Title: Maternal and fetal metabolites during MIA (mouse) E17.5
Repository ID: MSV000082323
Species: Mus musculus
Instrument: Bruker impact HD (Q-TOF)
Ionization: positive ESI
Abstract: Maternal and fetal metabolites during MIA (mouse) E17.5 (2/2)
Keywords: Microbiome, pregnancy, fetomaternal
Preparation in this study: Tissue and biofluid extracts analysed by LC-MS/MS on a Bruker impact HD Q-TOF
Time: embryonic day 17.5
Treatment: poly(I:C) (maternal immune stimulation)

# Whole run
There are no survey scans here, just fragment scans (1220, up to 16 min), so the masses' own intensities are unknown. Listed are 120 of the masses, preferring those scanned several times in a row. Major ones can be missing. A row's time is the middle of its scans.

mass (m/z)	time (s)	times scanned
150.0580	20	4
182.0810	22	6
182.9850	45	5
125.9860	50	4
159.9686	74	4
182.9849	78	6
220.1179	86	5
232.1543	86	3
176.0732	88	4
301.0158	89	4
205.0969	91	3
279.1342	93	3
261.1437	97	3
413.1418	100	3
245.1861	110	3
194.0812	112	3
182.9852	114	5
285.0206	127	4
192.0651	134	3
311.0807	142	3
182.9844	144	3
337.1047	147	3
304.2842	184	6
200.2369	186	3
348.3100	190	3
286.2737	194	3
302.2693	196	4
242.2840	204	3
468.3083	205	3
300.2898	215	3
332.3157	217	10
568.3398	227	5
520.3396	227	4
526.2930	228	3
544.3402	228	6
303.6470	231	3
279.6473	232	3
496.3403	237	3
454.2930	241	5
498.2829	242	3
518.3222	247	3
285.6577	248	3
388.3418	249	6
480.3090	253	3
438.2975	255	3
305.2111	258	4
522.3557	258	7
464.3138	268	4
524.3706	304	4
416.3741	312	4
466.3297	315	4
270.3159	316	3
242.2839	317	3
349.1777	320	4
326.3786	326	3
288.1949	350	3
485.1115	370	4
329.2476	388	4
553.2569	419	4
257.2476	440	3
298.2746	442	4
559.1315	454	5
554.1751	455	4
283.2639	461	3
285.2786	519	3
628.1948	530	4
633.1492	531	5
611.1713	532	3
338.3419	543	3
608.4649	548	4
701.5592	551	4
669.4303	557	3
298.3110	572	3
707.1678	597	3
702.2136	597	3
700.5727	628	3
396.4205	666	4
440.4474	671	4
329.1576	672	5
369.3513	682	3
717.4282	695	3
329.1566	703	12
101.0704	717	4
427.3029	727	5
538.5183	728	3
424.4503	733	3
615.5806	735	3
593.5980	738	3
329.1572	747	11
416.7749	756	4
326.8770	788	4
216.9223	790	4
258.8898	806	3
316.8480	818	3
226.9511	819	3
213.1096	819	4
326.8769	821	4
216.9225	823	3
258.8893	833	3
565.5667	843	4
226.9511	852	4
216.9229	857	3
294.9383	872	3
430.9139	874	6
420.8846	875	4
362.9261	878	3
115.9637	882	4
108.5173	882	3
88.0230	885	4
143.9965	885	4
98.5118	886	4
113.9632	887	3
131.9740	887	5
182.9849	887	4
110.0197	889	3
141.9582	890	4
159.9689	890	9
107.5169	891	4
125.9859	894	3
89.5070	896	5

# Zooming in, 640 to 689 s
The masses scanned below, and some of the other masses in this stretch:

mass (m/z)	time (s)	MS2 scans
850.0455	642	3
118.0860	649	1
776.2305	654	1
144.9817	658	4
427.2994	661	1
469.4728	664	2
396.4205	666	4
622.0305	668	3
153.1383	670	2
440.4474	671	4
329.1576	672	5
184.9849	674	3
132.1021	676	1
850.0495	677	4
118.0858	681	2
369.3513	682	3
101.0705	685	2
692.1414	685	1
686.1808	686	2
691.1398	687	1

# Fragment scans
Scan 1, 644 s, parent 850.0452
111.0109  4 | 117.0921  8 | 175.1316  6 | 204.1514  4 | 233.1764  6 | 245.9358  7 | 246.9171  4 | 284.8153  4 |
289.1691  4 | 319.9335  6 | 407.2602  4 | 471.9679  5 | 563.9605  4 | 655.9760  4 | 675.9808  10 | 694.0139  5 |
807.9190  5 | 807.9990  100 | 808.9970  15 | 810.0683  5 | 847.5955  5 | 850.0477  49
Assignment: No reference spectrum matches. No confident formula. Mass differences fit C3H6 to 807.9990. By mass alone: 117.0921 C6H13O2+.

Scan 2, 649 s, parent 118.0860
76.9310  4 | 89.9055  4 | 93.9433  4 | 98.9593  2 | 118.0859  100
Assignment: Best ion formula, uncertain: C5H12NO2+.

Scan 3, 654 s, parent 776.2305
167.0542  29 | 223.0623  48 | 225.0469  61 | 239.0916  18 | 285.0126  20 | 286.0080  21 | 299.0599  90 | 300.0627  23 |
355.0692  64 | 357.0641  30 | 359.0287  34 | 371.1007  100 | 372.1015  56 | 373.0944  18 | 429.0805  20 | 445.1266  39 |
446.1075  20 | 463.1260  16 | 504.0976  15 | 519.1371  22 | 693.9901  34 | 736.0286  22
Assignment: Likely siloxane background ion. A better scan would help confirm this.

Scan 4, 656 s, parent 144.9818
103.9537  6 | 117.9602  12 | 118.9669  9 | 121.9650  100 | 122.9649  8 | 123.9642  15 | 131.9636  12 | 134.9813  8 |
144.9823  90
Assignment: Likely inorganic or metal-containing ion.

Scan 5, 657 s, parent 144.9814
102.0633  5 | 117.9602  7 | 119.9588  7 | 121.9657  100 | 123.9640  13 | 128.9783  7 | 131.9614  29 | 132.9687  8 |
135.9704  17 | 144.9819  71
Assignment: Likely inorganic or metal-containing ion.

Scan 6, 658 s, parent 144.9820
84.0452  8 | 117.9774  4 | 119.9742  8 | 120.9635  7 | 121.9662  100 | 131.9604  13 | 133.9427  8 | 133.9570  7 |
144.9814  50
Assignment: Likely inorganic or metal-containing ion.

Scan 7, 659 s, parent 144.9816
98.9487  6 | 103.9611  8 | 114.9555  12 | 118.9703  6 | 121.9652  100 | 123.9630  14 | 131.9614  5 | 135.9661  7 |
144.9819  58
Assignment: Likely inorganic or metal-containing ion. A better scan would help confirm this.

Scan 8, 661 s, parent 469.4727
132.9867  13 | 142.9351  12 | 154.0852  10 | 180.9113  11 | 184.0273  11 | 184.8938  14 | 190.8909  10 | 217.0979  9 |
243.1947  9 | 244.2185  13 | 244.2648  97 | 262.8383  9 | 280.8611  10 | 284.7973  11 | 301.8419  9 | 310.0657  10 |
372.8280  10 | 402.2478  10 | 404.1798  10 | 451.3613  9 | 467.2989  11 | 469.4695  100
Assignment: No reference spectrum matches. Ranked ion formulas (unconfirmed): C29H61N2O2+, score 0.10.

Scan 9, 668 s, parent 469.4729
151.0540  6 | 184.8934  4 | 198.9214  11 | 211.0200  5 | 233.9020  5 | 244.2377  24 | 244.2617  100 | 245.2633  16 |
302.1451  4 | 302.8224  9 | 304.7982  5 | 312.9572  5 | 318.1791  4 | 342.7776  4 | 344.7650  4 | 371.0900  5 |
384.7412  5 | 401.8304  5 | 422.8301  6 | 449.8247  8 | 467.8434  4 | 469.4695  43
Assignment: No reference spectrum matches. Ranked ion formulas (unconfirmed): C29H61N2O2+, score 0.13.

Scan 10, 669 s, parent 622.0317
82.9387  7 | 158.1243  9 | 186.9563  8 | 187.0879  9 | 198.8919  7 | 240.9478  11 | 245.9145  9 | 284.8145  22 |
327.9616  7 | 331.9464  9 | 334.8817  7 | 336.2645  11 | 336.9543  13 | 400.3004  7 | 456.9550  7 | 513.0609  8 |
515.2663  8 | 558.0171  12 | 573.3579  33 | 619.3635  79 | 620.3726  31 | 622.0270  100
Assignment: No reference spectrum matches. No confident formula. Mass differences fit CH2O2 + H2O to 558.0171.

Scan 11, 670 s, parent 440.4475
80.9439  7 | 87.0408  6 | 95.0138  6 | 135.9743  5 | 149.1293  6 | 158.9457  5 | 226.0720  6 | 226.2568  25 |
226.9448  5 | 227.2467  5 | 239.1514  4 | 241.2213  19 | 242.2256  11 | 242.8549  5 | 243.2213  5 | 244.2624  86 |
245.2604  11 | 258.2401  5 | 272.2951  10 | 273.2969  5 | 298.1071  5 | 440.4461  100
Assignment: Best ion formula, uncertain: C28H58NO2+.
Assigned peaks:
- 440.4461: C28H58NO2+ (precursor)
- 272.2951: C17H38NO+
- 244.2624: C15H34NO+

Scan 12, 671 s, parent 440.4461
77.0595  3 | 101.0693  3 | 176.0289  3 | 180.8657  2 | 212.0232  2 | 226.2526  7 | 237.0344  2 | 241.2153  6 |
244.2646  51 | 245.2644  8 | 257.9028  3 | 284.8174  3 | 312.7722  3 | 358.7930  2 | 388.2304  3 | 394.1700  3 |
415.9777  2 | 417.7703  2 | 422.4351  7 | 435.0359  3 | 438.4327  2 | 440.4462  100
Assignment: Best ion formula, uncertain: C28H58NO2+.
Assigned peaks:
- 440.4462: C28H58NO2+ (precursor)
- 422.4351: C28H56NO+
- 244.2646: C15H34NO+
- 241.2153: C15H29O2+
- 226.2526: C15H32N+
- 77.0595: C3H9O2+

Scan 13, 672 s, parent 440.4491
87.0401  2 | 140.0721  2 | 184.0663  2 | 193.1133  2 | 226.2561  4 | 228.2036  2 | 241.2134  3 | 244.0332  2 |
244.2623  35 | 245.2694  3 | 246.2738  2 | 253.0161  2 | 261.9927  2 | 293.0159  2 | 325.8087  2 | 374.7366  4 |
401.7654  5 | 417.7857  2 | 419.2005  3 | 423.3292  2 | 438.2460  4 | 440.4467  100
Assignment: Best ion formula, uncertain: C28H58NO2+. A better scan would help confirm this.
Assigned peaks:
- 440.4467: C28H58NO2+ (precursor)
- 244.2623: C15H34NO+

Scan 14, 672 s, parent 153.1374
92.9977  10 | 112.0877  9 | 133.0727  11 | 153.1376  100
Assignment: Best ion formula, uncertain: C9H17N2+. A better scan would help confirm this.

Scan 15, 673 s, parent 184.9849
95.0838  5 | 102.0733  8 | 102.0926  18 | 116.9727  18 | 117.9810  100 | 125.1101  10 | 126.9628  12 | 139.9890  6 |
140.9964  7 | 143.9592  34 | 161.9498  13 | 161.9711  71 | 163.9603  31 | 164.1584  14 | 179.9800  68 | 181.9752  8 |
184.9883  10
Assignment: Likely inorganic or metal-containing ion.

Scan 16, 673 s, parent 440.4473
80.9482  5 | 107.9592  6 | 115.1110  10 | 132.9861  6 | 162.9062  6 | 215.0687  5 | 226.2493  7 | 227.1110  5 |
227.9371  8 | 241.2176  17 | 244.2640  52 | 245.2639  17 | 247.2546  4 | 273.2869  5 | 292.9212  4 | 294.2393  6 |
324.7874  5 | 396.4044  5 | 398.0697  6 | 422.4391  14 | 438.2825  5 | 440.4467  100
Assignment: Best ion formula, uncertain: C28H58NO2+.
Assigned peaks:
- 440.4467: C28H58NO2+ (precursor)
- 422.4391: C28H56NO+
- 244.2640: C15H34NO+
- 241.2176: C15H29O2+
- 115.1110: C7H15O+

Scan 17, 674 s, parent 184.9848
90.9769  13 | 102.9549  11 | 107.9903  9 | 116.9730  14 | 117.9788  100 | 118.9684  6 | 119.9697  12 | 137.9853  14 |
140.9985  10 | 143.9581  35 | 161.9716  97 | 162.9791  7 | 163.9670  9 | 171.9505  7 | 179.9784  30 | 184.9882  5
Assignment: Likely inorganic or metal-containing ion.

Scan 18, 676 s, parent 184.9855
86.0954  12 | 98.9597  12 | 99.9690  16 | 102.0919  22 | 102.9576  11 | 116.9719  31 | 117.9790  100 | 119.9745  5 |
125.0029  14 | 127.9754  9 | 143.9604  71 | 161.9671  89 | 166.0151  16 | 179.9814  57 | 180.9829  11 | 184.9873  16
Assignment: Likely inorganic or metal-containing ion.

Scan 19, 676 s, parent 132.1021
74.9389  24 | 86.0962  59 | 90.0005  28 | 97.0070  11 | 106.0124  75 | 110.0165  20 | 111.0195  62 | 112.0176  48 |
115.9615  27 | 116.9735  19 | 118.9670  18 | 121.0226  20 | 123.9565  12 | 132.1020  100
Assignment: Ion C6H14NO2+, likely [M+H]+ of C6H13NO2; structure open. Much of the strong signal is not assigned to this ion.

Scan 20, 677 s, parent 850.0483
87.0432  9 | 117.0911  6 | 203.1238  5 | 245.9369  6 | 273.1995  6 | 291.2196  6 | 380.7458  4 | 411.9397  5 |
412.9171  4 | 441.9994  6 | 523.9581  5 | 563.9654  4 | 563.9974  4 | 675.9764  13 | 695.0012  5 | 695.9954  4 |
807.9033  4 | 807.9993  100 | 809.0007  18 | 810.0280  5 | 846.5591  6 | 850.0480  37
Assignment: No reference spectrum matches. No confident formula. Mass differences fit C3H6 to 807.9993. By mass alone: 87.0432 C4H7O2+.

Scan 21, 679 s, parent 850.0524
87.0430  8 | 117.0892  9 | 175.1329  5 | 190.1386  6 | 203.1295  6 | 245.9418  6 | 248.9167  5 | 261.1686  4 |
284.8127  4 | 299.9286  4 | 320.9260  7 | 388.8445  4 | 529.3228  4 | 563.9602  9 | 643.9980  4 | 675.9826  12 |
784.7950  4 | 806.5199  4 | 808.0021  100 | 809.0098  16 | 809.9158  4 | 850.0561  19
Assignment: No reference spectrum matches. No confident formula. Mass differences fit C3H6 to 808.0021. By mass alone: 87.0430 C4H7O2+.

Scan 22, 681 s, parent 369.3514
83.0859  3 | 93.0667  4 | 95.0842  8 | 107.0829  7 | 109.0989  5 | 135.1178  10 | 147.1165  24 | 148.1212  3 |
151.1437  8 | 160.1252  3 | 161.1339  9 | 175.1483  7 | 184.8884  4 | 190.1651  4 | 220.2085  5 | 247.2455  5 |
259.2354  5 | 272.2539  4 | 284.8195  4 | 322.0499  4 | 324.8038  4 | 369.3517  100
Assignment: Ion formula C27H45+; adduct and structure open.

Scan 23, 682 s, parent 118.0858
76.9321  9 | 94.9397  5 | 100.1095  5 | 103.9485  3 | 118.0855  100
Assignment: Best ion formula, uncertain: C5H12NO2+.

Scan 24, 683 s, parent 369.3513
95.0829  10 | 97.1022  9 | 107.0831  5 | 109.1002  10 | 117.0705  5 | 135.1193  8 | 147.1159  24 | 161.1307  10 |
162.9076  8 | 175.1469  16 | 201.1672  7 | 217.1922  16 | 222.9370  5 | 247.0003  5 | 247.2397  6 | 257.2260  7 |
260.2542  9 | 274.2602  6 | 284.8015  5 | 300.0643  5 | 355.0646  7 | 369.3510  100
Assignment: [M+H-H2O]+ of C27H46O; a weak lead is Cholesterol, CC(C)CCCC(C)C1CCC2C3CC=C4CC(O)CCC4(C)C3CCC12C or something close to it.

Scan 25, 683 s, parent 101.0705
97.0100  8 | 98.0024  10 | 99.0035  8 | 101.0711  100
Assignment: Best ion formula, uncertain: C4H9N2O+. A better scan would help confirm this.

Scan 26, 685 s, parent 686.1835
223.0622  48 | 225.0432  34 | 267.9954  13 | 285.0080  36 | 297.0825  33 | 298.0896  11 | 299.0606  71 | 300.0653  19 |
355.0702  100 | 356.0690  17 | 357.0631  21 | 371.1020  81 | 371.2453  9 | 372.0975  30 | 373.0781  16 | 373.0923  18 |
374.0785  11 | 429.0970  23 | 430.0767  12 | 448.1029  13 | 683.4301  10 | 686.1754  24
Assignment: Likely siloxane background ion. A better scan would help confirm this.

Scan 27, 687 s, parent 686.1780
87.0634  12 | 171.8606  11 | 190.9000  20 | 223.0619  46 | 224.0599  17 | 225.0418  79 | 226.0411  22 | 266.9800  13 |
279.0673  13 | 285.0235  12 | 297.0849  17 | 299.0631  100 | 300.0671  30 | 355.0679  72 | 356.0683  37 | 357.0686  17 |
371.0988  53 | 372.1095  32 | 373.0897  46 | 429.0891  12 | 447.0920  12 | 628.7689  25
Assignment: Likely siloxane background ion. A better scan would help confirm this.

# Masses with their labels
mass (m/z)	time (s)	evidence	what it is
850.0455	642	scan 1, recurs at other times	no label (perhaps background, or a peak's tail)
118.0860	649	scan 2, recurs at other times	tentatively C5H12NO2+ (perhaps background, or a peak's tail)
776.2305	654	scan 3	probably a siloxane background ion
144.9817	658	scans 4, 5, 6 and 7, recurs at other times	probably an inorganic or metal-containing ion (perhaps background, or a peak's tail)
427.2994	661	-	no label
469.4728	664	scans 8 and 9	no label
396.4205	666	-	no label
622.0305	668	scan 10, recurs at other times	no label (perhaps background, or a peak's tail)
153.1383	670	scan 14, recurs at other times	tentatively C9H17N2+ (perhaps background, or a peak's tail)
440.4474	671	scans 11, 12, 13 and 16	tentatively C28H58NO2+
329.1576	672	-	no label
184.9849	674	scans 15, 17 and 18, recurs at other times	probably an inorganic or metal-containing ion (perhaps background, or a peak's tail)
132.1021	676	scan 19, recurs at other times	probably C6H13NO2 [M+H]+ (the spectrum may be mixed) (perhaps background, or a peak's tail)
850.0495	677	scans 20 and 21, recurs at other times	no label (perhaps background, or a peak's tail)
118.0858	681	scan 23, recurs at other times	tentatively C5H12NO2+ (perhaps background, or a peak's tail)
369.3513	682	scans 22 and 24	tentatively Cholesterol or an isomer, C27H46O [M+H-H2O]+
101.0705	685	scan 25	tentatively C4H9N2O+
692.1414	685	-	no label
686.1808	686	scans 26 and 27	probably a siloxane background ion
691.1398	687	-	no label